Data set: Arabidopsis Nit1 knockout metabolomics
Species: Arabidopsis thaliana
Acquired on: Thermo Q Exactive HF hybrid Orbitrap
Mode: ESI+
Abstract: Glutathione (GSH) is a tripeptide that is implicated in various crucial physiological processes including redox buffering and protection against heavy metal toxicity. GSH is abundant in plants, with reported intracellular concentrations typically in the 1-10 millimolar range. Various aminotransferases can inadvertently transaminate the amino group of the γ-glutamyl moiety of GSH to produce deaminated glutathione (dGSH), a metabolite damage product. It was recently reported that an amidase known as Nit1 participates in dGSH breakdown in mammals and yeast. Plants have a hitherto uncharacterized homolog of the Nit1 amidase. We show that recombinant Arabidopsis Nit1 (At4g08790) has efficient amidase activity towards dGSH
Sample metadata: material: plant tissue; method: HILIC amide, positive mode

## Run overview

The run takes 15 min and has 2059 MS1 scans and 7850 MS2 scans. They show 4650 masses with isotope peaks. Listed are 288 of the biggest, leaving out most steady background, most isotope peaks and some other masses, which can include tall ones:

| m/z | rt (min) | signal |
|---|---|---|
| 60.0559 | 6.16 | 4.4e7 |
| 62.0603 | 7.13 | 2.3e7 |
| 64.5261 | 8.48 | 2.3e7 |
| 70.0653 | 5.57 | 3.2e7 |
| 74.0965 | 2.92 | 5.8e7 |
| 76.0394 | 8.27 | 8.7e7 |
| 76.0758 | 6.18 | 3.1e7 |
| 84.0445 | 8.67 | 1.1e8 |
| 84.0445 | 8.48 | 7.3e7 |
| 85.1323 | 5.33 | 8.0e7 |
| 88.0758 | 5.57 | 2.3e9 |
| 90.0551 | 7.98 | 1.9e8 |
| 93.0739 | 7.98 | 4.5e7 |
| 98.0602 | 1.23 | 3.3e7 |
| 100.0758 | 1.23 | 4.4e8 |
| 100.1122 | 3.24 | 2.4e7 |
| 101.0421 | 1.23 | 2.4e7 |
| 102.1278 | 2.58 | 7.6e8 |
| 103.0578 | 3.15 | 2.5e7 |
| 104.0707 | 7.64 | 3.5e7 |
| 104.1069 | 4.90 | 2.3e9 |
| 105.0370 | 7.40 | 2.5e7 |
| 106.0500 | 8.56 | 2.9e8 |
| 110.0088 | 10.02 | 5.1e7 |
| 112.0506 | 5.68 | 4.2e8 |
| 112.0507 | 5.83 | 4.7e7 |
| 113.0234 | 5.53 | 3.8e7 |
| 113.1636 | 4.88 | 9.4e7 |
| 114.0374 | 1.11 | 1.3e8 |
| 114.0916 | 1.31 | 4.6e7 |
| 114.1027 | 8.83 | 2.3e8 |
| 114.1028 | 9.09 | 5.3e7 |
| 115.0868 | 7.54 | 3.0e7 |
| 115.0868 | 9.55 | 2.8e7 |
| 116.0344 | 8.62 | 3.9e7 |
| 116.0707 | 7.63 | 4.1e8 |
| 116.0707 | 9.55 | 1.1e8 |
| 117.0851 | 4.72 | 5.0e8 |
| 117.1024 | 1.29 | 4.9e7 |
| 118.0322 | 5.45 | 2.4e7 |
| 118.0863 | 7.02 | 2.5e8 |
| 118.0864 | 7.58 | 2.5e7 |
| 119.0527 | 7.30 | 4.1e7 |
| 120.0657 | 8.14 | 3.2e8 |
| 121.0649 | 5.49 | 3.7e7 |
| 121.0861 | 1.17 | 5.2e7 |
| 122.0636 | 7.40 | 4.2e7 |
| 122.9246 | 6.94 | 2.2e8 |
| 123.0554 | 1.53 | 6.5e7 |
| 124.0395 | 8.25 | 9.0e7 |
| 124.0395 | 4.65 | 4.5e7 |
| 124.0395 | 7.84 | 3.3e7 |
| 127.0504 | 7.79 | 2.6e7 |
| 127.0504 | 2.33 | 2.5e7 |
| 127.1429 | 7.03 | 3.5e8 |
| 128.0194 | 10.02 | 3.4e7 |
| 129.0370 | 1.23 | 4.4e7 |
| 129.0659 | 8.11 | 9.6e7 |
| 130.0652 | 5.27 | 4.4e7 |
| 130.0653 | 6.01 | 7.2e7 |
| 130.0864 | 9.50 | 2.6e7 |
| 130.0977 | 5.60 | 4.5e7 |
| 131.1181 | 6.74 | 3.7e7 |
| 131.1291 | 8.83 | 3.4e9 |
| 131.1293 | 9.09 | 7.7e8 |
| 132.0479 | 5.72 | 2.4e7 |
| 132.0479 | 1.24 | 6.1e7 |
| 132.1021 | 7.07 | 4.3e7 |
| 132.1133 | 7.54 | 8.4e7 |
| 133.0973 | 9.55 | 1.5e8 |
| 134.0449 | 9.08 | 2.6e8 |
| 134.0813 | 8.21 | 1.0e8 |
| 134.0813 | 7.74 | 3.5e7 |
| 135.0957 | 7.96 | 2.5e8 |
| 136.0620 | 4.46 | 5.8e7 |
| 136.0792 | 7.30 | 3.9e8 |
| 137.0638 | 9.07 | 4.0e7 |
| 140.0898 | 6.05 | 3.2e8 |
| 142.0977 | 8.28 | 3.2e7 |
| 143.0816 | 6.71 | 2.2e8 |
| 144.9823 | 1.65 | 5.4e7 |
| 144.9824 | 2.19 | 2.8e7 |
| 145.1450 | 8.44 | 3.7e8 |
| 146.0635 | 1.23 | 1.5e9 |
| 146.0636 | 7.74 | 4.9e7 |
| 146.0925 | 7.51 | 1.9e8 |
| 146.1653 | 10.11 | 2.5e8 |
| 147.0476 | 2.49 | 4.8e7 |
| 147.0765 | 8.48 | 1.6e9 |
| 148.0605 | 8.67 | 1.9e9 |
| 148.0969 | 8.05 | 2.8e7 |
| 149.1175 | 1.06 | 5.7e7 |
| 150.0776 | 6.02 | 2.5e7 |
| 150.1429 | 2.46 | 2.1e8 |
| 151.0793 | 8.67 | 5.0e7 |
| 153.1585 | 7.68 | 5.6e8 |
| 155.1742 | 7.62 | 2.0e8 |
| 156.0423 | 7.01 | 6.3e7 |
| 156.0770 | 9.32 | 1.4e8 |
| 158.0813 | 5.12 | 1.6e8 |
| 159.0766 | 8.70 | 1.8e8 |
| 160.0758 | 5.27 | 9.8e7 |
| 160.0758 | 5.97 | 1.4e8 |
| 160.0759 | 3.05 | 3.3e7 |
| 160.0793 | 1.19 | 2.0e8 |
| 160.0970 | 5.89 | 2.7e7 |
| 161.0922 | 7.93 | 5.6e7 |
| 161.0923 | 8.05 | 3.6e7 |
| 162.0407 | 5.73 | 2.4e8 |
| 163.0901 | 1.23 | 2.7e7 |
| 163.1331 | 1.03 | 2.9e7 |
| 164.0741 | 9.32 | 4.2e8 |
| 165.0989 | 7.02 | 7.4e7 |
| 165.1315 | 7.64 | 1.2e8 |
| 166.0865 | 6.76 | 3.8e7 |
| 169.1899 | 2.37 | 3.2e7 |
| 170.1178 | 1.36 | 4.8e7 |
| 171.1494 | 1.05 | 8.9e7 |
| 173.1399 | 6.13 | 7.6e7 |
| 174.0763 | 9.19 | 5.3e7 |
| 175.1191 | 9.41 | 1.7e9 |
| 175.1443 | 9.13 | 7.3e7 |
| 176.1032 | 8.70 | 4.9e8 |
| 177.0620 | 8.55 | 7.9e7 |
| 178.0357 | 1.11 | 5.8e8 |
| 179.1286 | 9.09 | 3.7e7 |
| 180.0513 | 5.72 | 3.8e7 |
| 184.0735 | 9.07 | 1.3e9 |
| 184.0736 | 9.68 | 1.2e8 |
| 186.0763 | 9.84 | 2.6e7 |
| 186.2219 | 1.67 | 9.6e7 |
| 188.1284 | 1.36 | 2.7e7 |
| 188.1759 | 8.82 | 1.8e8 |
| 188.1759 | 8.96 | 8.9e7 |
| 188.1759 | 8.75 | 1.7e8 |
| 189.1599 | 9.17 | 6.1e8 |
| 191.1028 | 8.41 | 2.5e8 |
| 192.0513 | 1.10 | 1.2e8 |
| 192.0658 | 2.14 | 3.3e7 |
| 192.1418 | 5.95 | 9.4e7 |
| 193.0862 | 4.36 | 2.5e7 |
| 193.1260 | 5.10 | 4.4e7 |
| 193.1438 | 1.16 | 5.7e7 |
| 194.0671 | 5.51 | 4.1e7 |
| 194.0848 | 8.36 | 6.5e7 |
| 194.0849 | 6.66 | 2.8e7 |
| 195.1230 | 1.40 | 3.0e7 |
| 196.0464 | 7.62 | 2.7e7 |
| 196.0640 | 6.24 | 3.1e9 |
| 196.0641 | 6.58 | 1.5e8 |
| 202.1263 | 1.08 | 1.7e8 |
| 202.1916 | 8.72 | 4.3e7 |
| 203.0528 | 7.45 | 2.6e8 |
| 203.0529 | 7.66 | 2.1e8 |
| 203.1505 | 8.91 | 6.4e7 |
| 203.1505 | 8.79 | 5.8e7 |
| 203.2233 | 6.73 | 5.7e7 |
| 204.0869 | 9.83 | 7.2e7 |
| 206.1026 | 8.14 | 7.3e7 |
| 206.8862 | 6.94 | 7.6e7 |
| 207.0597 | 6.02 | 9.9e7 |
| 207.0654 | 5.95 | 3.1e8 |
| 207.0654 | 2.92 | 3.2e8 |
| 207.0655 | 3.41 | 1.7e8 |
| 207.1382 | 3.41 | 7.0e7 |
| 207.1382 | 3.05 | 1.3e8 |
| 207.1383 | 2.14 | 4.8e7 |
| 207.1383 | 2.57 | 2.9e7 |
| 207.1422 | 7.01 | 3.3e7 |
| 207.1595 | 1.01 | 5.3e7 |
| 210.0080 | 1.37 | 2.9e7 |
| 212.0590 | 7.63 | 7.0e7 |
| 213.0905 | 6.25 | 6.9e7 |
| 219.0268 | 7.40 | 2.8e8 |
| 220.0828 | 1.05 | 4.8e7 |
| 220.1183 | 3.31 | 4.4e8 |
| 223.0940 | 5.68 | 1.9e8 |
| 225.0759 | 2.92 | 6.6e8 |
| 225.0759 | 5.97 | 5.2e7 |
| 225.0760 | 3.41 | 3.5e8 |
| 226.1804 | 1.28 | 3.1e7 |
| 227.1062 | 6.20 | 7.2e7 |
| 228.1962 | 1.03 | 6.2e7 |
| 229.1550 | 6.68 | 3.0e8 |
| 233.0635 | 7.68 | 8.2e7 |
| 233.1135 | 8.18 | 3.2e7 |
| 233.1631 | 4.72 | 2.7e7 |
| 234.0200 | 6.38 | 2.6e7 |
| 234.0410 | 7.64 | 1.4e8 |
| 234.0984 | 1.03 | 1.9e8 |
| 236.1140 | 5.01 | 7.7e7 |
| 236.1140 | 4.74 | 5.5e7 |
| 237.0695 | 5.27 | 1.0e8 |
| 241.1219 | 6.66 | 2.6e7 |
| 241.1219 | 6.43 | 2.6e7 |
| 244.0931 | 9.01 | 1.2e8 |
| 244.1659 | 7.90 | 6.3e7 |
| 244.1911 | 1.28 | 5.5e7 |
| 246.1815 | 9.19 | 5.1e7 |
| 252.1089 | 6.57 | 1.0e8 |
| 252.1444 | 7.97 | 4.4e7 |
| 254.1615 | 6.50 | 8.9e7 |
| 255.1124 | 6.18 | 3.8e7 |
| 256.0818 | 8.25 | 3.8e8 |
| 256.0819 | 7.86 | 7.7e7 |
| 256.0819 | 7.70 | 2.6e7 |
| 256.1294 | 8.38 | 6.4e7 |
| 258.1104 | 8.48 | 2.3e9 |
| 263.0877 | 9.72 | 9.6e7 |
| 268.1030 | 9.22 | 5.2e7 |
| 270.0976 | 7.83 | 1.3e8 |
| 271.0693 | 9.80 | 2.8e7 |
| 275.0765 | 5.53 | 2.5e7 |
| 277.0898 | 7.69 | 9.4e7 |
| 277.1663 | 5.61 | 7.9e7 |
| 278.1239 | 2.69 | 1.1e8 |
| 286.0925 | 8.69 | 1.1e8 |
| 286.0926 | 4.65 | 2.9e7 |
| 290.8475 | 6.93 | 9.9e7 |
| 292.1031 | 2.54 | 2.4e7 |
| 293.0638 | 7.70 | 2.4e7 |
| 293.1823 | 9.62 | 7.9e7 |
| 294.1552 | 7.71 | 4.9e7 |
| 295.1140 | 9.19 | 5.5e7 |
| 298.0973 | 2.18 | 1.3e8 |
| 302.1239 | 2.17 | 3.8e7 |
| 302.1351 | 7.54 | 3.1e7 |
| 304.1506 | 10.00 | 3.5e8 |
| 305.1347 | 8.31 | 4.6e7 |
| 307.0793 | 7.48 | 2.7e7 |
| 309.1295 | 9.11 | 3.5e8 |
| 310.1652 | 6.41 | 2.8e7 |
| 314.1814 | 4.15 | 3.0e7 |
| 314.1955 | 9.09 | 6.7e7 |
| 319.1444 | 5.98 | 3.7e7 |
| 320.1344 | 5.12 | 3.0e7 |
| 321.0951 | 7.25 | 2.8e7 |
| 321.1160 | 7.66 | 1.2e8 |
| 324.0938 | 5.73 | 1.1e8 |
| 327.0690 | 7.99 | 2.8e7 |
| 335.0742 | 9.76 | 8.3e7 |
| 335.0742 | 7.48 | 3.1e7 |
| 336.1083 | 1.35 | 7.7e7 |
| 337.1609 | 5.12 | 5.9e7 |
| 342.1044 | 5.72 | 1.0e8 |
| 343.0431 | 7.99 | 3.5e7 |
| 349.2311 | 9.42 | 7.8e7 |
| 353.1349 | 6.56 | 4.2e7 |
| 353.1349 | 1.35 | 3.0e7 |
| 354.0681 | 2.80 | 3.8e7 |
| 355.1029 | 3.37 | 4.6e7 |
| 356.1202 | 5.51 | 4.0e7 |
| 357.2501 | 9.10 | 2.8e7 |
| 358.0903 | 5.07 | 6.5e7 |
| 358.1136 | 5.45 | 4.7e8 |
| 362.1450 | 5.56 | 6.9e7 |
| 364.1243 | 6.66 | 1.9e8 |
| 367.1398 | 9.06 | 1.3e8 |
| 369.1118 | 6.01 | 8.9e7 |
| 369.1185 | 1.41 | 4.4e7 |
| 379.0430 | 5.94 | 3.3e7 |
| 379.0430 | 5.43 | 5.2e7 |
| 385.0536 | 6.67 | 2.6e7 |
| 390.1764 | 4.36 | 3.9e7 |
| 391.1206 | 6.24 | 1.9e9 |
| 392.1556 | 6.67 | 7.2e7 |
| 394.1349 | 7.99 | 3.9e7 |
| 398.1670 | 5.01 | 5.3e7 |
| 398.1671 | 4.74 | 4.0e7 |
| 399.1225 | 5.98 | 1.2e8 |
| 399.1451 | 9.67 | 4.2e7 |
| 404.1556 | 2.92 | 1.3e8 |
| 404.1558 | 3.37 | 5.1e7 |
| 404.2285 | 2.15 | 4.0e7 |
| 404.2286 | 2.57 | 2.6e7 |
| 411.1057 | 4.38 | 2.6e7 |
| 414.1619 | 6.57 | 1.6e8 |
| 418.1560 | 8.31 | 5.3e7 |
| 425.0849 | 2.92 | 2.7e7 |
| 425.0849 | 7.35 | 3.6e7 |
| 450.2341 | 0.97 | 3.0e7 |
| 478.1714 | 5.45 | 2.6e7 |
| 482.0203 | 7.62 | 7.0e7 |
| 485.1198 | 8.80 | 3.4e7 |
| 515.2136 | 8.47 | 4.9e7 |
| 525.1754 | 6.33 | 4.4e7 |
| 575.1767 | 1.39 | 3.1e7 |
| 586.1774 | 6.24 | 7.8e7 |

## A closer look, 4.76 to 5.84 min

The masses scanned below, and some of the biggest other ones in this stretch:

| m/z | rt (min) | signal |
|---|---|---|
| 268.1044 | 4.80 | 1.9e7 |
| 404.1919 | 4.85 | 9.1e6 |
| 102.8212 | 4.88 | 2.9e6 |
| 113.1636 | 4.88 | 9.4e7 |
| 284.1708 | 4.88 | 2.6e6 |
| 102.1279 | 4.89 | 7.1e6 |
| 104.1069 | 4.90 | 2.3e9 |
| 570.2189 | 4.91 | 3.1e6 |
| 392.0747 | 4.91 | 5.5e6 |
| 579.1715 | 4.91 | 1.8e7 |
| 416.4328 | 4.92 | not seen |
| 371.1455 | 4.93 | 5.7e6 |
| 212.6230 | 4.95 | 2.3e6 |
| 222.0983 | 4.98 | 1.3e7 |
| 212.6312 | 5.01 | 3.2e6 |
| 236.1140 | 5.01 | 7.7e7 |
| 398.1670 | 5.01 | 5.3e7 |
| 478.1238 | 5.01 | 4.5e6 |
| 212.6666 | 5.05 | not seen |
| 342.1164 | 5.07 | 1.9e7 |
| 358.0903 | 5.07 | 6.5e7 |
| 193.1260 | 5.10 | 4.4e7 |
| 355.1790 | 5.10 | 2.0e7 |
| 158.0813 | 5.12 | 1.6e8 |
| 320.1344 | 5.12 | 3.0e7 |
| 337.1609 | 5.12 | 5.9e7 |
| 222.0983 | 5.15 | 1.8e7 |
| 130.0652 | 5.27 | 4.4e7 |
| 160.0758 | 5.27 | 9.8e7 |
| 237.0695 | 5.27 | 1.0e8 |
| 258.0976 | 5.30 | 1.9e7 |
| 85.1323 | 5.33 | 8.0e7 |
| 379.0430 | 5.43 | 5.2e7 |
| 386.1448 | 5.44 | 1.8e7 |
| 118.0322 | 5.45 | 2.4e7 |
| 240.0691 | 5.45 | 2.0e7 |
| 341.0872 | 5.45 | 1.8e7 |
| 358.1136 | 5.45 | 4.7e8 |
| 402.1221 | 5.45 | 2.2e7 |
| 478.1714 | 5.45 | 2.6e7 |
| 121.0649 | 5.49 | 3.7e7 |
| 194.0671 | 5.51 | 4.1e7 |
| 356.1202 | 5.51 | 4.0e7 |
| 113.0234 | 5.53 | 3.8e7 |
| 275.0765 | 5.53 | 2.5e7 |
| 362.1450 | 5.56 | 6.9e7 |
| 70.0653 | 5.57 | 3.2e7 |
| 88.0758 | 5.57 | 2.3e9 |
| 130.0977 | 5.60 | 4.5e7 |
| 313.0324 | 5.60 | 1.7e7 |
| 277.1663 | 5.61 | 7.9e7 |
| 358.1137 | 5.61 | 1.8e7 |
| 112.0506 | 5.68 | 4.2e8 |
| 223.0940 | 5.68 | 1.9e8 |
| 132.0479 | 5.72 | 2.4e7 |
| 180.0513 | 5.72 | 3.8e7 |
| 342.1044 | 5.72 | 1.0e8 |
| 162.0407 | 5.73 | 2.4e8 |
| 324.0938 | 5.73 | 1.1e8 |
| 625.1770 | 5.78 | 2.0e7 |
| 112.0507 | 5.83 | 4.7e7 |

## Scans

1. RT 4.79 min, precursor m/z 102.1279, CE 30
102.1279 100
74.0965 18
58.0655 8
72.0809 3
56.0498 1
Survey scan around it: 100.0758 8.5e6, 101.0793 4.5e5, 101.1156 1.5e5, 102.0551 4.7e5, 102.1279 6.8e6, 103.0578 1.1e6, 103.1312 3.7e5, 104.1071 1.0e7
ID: Likely formula C6H15N ([M+H]+, ion C6H16N+). Confidence 0.92. Class: Organonitrogen compounds.
Peaks:
58.0655 C3H8N+ (loss of C3H8)
72.0809 C4H10N+ (loss of C2H6)
74.0965 C4H12N+ (loss of C2H4)
102.1279 C6H16N+ precursor
Structure candidates for C6H15N [M+H]+, most likely first:
Triethylamine, CCN(CC)CC, p=0.45
not listed, p=0.55

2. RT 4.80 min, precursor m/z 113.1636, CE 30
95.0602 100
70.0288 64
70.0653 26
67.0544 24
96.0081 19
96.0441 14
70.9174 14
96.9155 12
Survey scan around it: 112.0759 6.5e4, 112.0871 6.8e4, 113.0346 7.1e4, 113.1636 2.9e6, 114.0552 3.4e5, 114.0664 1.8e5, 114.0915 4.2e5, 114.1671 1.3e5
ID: No confident formula. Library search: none.

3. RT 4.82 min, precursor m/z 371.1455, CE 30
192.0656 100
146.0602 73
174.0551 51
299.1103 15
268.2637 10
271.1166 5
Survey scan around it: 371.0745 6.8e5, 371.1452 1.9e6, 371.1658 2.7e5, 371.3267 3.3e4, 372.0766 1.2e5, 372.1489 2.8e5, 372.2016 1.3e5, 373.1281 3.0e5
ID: Likely formula C16H19NO8 ([M+NH4]+, ion C16H23N2O8+). Confidence 0.99.
Peaks:
146.0602 C9H8NO+
174.0551 C10H8NO2+ (loss of C6H15NO6)
192.0656 C10H10NO3+ (loss of C6H13NO5)
Structure candidates for C16H19NO8 [M+NH4]+, most likely first:
2-oxindole-3-acetyl-glucose, O=C(CC1C(=O)Nc2ccccc21)OC1OC(CO)C(O)C(O)C1O, p=0.35
O=C(O)Cc1cn(OC2OC(CO)C(O)C(O)C2O)c2ccccc12, p=0.03
O=C(O)CC1C(=O)N(C2OC(CO)C(O)C(O)C2O)c2ccccc21, p=0.03
not listed, p=0.59

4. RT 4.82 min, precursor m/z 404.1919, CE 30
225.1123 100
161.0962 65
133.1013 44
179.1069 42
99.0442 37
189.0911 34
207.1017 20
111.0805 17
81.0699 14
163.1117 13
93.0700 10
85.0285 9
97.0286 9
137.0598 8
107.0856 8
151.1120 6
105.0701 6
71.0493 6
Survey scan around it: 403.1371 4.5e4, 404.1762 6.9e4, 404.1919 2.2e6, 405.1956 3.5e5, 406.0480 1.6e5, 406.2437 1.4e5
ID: Likely formula C18H26O9 ([M+NH4]+, ion C18H30NO9+). Confidence 1.00.
Peaks:
71.0493 C4H7O+
81.0699 C6H9+
85.0285 C4H5O2+
93.0700 C7H9+
97.0286 C5H5O2+
99.0442 C5H7O2+
105.0701 C8H9+
107.0856 C8H11+
111.0805 C7H11O+
133.1013 C10H13+
137.0598 C8H9O2+
151.1120 C10H15O+
161.0962 C11H13O+
163.1117 C11H15O+
179.1069 C11H15O2+
189.0911 C12H13O2+
207.1017 C12H15O3+ (loss of C6H15NO6)
225.1123 C12H17O4+ (loss of C6H13NO5)

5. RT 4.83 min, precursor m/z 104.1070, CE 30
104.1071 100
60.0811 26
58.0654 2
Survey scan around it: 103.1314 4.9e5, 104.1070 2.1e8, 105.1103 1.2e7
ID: [M]+ of C5H14NO: Choline, C[N+](C)(C)CCO. Confidence 0.93. Class: Organonitrogen compounds.
Peaks:
58.0654 C3H8N+ dimethyliminium
60.0811 C3H10N+ protonated trimethylamine
104.1071 C5H14NO+ precursor
Structure candidates for C5H14NO [M]+, most likely first:
Choline, C[N+](C)(C)CCO, p=0.93
not listed, p=0.07

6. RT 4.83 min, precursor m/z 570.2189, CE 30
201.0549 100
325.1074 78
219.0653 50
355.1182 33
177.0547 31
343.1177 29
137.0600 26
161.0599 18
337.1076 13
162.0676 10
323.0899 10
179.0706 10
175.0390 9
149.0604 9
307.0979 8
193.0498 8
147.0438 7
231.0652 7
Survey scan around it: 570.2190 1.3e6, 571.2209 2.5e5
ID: Likely formula C26H32O13 ([M+NH4]+, ion C26H36NO13+). Confidence 0.99.
Peaks:
137.0600 C8H9O2+
147.0438 C9H7O2+
149.0604 C9H9O2+
161.0599 C10H9O2+
162.0676 C10H10O2+•
175.0390 C10H7O3+
177.0547 C10H9O3+
179.0706 C10H11O3+
193.0498 C10H9O4+
201.0549 C12H9O3+
219.0653 C12H11O4+
231.0652 C13H11O4+
343.1177 C19H19O6+
Structure candidates for C26H32O13 [M+NH4]+, most likely first:
COc1cc(C=CC(=O)O)ccc1OC(CO)C(O)c1ccc(OC2OC(CO)C(O)C(O)C2O)c(OC)c1, p=0.08
COc1cc(C(OC2OC(CO)C(O)C(O)C2O)C(CO)Oc2ccc(C=CC(=O)O)cc2OC)ccc1O (in silico), p=0.05
not listed, p=0.87

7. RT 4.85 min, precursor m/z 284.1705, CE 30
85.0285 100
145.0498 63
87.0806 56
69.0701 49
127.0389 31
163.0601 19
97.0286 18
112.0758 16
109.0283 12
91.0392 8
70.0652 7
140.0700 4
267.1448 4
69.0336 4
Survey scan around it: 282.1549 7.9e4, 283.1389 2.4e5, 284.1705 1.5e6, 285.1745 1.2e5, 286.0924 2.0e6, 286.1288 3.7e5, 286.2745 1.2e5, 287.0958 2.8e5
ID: Likely formula C11H22O7 ([M+NH4]+, ion C11H26NO7+). Confidence 0.99. Class: Fatty Acyls.
Peaks:
69.0336 C4H5O+
69.0701 C5H9+
85.0285 C4H5O2+
87.0806 C5H11O+ (loss of C6H15NO6)
91.0392 C3H7O3+ (loss of C8H19NO4)
97.0286 C5H5O2+
109.0283 C6H5O2+
127.0389 C6H7O3+
145.0498 C6H9O4+
267.1448 C11H23O7+ (loss of NH3)

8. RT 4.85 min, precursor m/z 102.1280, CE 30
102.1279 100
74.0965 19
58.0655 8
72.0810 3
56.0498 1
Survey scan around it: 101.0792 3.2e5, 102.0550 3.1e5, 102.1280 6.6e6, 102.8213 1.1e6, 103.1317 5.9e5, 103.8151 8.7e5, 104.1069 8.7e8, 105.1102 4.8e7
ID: Likely formula C6H15N ([M+H]+, ion C6H16N+). Confidence 0.92. Class: Organonitrogen compounds.
Peaks:
58.0655 C3H8N+ (loss of C3H8)
72.0810 C4H10N+ (loss of C2H6)
74.0965 C4H12N+ (loss of C2H4)
102.1279 C6H16N+ precursor
Structure candidates for C6H15N [M+H]+, most likely first:
Triethylamine, CCN(CC)CC, p=0.45
not listed, p=0.55

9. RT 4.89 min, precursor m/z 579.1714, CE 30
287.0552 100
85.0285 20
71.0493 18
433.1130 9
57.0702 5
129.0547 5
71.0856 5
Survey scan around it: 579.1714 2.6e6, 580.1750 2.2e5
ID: Neutral formula C27H30O14 ([M+H]+); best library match Kaempferitrin, SMILES C1(O)C(O)C(C)OC(Oc2cc(O)c3c(=O)c(OC4OC(C)C(O)C(O)C4O)c(-c4ccc(O)cc4)oc3c2)C1O. Stereochemistry is not determined. Compound class: Flavonoids.
Peaks:
71.0493 C4H7O+
85.0285 C4H5O2+
129.0547 C6H9O3+
287.0552 C15H11O6+
433.1130 C21H21O10+ (loss of C6H10O4)

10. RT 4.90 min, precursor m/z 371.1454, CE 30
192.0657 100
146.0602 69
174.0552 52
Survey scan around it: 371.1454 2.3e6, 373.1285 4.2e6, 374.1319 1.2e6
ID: Likely formula C16H19NO8 ([M+NH4]+, ion C16H23N2O8+). Confidence 0.99.
Peaks:
146.0602 C9H8NO+
174.0552 C10H8NO2+ (loss of C6H15NO6)
192.0657 C10H10NO3+ (loss of C6H13NO5)
Structure candidates for C16H19NO8 [M+NH4]+, most likely first:
2-oxindole-3-acetyl-glucose, O=C(CC1C(=O)Nc2ccccc21)OC1OC(CO)C(O)C(O)C1O, p=0.35
O=C(O)Cc1cn(OC2OC(CO)C(O)C(O)C2O)c2ccccc12, p=0.03
O=C(O)CC1C(=O)N(C2OC(CO)C(O)C(O)C2O)c2ccccc21, p=0.03
not listed, p=0.59

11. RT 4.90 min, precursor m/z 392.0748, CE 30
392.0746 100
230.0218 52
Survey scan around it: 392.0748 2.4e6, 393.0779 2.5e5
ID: Elutes with scan 3, and the two masses fit one molecule, C16H19NO8, as [M+NH4]+ there and [M+K]+ here. That would make the ion C16H19KNO8+.
Peaks:
230.0218 C10H9KNO3+ (loss of C6H10O5)
392.0746 C16H19KNO8+ precursor

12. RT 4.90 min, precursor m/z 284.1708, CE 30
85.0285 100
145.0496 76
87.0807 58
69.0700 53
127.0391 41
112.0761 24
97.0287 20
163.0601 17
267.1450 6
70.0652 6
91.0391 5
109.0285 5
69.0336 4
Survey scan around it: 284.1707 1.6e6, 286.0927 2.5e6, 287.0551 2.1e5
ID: Composition C11H26NO7+; not identified further. Confidence 1.00. Class: Fatty Acyls.
Peaks:
69.0336 C4H5O+
69.0700 C5H9+
85.0285 C4H5O2+
87.0807 C5H11O+ (loss of C6H15NO6)
91.0391 C3H7O3+ (loss of C8H19NO4)
97.0287 C5H5O2+
109.0285 C6H5O2+
127.0391 C6H7O3+
145.0496 C6H9O4+
267.1450 C11H23O7+ (loss of NH3)

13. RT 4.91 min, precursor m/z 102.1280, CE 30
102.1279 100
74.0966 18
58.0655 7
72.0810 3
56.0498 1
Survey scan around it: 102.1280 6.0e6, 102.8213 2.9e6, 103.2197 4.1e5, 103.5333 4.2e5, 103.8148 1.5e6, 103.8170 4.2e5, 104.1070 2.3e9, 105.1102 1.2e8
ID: Likely formula C6H15N ([M+H]+, ion C6H16N+). Confidence 0.92. Class: Organonitrogen compounds.
Peaks:
58.0655 C3H8N+ (loss of C3H8)
72.0810 C4H10N+ (loss of C2H6)
74.0966 C4H12N+ (loss of C2H4)
102.1279 C6H16N+ precursor
Structure candidates for C6H15N [M+H]+, most likely first:
Triethylamine, CCN(CC)CC, p=0.45
not listed, p=0.55

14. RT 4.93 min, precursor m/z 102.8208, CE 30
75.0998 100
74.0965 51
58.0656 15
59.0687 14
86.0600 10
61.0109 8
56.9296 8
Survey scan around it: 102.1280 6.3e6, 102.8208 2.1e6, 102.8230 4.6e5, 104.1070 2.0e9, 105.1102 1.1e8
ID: No confident formula. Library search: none.

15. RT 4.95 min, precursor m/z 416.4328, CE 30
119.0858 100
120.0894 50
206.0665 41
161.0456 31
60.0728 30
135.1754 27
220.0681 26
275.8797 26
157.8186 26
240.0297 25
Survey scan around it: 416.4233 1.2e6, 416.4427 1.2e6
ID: By mass alone: 161.0456 C7H5N4O+, 119.0858 C9H11+. No confident formula. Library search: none.

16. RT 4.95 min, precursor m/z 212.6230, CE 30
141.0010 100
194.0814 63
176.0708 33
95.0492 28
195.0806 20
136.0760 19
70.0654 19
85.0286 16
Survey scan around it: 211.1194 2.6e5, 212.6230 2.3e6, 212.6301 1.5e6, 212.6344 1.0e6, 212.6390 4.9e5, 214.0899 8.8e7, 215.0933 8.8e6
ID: No confident formula. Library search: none. The spectrum may be mixed.

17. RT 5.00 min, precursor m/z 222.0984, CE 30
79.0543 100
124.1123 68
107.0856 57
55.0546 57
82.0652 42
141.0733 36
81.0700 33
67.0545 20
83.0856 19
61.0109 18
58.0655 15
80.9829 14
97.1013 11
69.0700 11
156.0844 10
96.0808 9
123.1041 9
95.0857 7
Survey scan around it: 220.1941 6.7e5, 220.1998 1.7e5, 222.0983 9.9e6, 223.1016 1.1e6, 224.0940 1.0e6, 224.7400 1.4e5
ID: Best ion formula, uncertain: C9H20NOS2+. Confidence 0.59.
Peaks:
55.0546 C4H7+ (loss of C5H13NOS2)
58.0655 C3H8N+ (loss of C6H12OS2)
61.0109 C2H5S+ (loss of C7H15NOS)
67.0545 C5H7+
69.0700 C5H9+ (loss of C4H11NOS2)
79.0543 C6H7+
80.9829 CH5S2+ (loss of C8H15NO)
81.0700 C6H9+
82.0652 C5H8N+
83.0856 C6H11+ (loss of C3H9NOS2)
95.0857 C7H11+
96.0808 C6H10N+
97.1013 C7H13+ (loss of C2H7NOS2)
107.0856 C8H11+
124.1123 C8H14N+
141.0733 C8H13S+
156.0844 C8H14NS+
Structure candidates for C9H19NOS2 [M+H]+, most likely first:
N-hydroxy-8-methylsulfanyloctanethioamide, CSCCCCCCCC(S)=NO (in silico), p=0.12
not listed, p=0.88

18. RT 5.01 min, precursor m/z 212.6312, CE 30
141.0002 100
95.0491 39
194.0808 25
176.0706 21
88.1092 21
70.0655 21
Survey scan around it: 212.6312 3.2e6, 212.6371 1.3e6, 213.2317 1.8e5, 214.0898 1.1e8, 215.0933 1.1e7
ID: No confident formula. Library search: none.

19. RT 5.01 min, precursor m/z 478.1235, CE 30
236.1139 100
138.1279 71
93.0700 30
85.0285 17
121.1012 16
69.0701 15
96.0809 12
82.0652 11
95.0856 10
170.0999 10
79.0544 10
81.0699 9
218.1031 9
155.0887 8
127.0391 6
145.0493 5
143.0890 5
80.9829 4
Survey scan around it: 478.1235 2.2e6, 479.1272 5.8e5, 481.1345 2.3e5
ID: [M+H]+ of C16H31NO9S3; best candidate, uncertain: (Methylsulfanyl)octyl glucosinolate, CSCCCCCCCCC(=NOS(=O)(=O)O)SC1OC(CO)C(O)C(O)C1O. Confidence 0.53. Class: Organooxygen compounds.
Peaks:
69.0701 C5H9+
79.0544 C6H7+
81.0699 C6H9+
82.0652 C5H8N+
85.0285 C4H5O2+
93.0700 C7H9+
95.0856 C7H11+
96.0809 C6H10N+
121.1012 C9H13+
127.0391 C6H7O3+
138.1279 C9H16N+
143.0890 C8H15S+
145.0493 C6H9O4+
155.0887 C9H15S+
170.0999 C9H16NS+
Structure candidates for C16H31NO9S3 [M+H]+, most likely first:
(Methylsulfanyl)octyl glucosinolate, CSCCCCCCCCC(=NOS(=O)(=O)O)SC1OC(CO)C(O)C(O)C1O, p=0.53
not listed, p=0.47

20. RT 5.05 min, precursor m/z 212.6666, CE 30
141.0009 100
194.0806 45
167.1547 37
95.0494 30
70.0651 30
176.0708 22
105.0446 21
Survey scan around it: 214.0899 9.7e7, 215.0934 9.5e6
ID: No confident formula. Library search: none.

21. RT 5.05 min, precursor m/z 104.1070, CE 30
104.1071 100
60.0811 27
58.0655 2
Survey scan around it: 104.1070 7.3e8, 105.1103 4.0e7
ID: [M]+ of C5H14NO: Choline, C[N+](C)(C)CCO. Confidence 0.93. Class: Organonitrogen compounds.
Peaks:
58.0655 C3H8N+ dimethyliminium
60.0811 C3H10N+ protonated trimethylamine
104.1071 C5H14NO+ precursor
Structure candidates for C5H14NO [M]+, most likely first:
Choline, C[N+](C)(C)CCO, p=0.93
not listed, p=0.07

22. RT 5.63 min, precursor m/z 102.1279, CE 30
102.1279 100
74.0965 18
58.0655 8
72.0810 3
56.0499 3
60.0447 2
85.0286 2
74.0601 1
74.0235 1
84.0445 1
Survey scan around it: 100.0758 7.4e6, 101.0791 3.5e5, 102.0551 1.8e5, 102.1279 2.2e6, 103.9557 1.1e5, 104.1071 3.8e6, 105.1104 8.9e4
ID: Likely formula C6H15N ([M+H]+, ion C6H16N+). Confidence 0.89. Class: Organonitrogen compounds.
Peaks:
58.0655 C3H8N+ (loss of C3H8)
72.0810 C4H10N+ (loss of C2H6)
74.0965 C4H12N+ (loss of C2H4)
102.1279 C6H16N+ precursor
Structure candidates for C6H15N [M+H]+, most likely first:
Triethylamine, CCN(CC)CC, p=0.42
not listed, p=0.58

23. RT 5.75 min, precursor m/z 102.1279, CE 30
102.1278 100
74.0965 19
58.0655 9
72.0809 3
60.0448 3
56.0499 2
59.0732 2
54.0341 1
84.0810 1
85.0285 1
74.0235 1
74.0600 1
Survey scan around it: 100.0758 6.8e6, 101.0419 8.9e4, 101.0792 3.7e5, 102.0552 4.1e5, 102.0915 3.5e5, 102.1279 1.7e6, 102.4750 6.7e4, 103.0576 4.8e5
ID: [M+H]+ of C6H15N; best candidate, uncertain: Triethylamine, CCN(CC)CC. Confidence 0.52. Class: Organonitrogen compounds.
Peaks:
58.0655 C3H8N+ (loss of C3H8)
72.0809 C4H10N+ (loss of C2H6)
74.0965 C4H12N+ (loss of C2H4)
102.1278 C6H16N+ precursor
Structure candidates for C6H15N [M+H]+, most likely first:
Triethylamine, CCN(CC)CC, p=0.52
not listed, p=0.48

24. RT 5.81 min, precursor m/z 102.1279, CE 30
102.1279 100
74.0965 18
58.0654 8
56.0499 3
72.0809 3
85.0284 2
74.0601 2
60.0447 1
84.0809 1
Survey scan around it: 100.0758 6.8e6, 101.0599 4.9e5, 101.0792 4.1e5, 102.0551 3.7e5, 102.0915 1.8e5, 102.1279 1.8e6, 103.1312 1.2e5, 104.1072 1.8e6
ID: [M+H]+ of C6H15N; best candidate, uncertain: Triethylamine, CCN(CC)CC. Confidence 0.52. Class: Organonitrogen compounds.
Peaks:
58.0654 C3H8N+ (loss of C3H8)
72.0809 C4H10N+ (loss of C2H6)
74.0965 C4H12N+ (loss of C2H4)
102.1279 C6H16N+ precursor
Structure candidates for C6H15N [M+H]+, most likely first:
Triethylamine, CCN(CC)CC, p=0.52
not listed, p=0.48

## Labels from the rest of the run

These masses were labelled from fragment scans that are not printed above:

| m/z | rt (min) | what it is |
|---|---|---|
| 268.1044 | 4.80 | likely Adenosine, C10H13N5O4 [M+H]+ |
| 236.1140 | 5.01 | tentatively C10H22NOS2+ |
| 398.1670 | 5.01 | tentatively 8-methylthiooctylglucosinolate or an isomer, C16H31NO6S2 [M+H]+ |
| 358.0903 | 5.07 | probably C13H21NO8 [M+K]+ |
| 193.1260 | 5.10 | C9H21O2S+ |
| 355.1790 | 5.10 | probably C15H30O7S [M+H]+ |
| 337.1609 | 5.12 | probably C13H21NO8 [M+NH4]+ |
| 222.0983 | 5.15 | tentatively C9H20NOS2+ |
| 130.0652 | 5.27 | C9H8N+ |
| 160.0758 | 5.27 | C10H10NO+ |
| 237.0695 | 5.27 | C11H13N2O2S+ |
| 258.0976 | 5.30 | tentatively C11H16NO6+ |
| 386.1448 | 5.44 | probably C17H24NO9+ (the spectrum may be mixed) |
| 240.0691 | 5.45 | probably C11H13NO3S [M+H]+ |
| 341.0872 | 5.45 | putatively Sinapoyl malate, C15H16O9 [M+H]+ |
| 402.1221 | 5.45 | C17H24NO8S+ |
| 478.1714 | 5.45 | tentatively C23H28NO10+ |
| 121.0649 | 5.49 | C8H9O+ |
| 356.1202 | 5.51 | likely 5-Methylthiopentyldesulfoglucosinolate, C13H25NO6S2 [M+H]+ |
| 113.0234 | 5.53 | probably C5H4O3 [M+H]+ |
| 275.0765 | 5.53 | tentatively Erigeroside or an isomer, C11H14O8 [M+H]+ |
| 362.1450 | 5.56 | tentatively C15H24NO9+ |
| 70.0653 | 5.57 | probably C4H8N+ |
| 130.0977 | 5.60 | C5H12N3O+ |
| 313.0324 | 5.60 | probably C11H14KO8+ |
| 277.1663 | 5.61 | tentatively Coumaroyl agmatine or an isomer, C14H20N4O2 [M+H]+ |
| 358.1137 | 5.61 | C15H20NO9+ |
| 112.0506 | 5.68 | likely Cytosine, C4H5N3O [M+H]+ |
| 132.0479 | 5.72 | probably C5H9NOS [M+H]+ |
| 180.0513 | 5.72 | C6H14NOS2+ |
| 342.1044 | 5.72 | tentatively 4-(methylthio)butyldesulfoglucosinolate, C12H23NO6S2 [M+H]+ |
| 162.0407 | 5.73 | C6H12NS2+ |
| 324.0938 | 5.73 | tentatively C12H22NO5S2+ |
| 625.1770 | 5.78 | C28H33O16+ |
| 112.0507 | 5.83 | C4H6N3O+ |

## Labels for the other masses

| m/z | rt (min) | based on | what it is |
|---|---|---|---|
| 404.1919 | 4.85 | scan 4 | probably C18H26O9 [M+NH4]+ |
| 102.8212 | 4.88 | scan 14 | unknown |
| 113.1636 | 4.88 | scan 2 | unknown |
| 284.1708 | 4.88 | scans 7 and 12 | probably C11H22O7 [M+NH4]+ |
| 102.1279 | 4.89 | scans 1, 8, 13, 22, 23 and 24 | tentatively Triethylamine, C6H15N [M+H]+, usually a lab contaminant |
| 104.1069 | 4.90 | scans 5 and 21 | Choline, C5H14NO [M]+ |
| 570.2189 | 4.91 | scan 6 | probably C26H32O13 [M+NH4]+ |
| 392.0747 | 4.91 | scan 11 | probably C16H19NO8 [M+K]+ |
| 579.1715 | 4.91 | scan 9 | putatively Kaempferitrin or an isomer, C27H30O14 [M+H]+ |
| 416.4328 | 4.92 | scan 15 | unknown |
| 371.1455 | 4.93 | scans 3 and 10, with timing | probably [M+NH4]+ of the molecule that gives 392.0747 (C16H19NO8) |
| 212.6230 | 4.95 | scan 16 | unknown |
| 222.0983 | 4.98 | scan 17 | tentatively C9H20NOS2+ |
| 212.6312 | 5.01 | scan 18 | unknown |
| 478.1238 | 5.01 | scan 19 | tentatively (Methylsulfanyl)octyl glucosinolate, C16H31NO9S3 [M+H]+ |
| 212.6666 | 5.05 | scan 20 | unknown |
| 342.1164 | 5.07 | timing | probably [M+Na]+ of the molecule that gives 358.0903 (C13H21NO8) |
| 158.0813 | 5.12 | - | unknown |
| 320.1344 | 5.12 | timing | probably [M+H]+ of the molecule that gives 337.1609 (C13H21NO8) |
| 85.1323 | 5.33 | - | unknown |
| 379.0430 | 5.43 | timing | probably [M+K]+ of the molecule that gives 341.0872 (putatively Sinapoyl malate) |
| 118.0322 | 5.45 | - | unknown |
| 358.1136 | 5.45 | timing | probably [M+NH4]+ of the molecule that gives 341.0872 (putatively Sinapoyl malate) |
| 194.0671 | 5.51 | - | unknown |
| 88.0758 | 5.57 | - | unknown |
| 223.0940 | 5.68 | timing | probably [2M+H]+ of the molecule that gives 112.0506 (likely Cytosine) |

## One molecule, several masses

- At 4.91 min, 2 masses probably come from one molecule, C16H19NO8: 392.0747 [M+K]+ and 371.1455 [M+NH4]+.
- At 5.07 min, 2 masses probably come from one molecule, C13H21NO8: 358.0903 [M+K]+ and 342.1164 [M+Na]+.
- At 5.12 min, 2 masses probably come from one molecule, C13H21NO8: 337.1609 [M+NH4]+ and 320.1344 [M+H]+.
- At 5.45 min, 3 masses probably come from one molecule, putatively Sinapoyl malate (C15H16O9): 341.0872 [M+H]+, 358.1136 [M+NH4]+ and 379.0430 [M+K]+.
- At 5.68 min, 2 masses probably come from one molecule, likely Cytosine (C4H5N3O): 112.0506 [M+H]+ and 223.0940 [2M+H]+.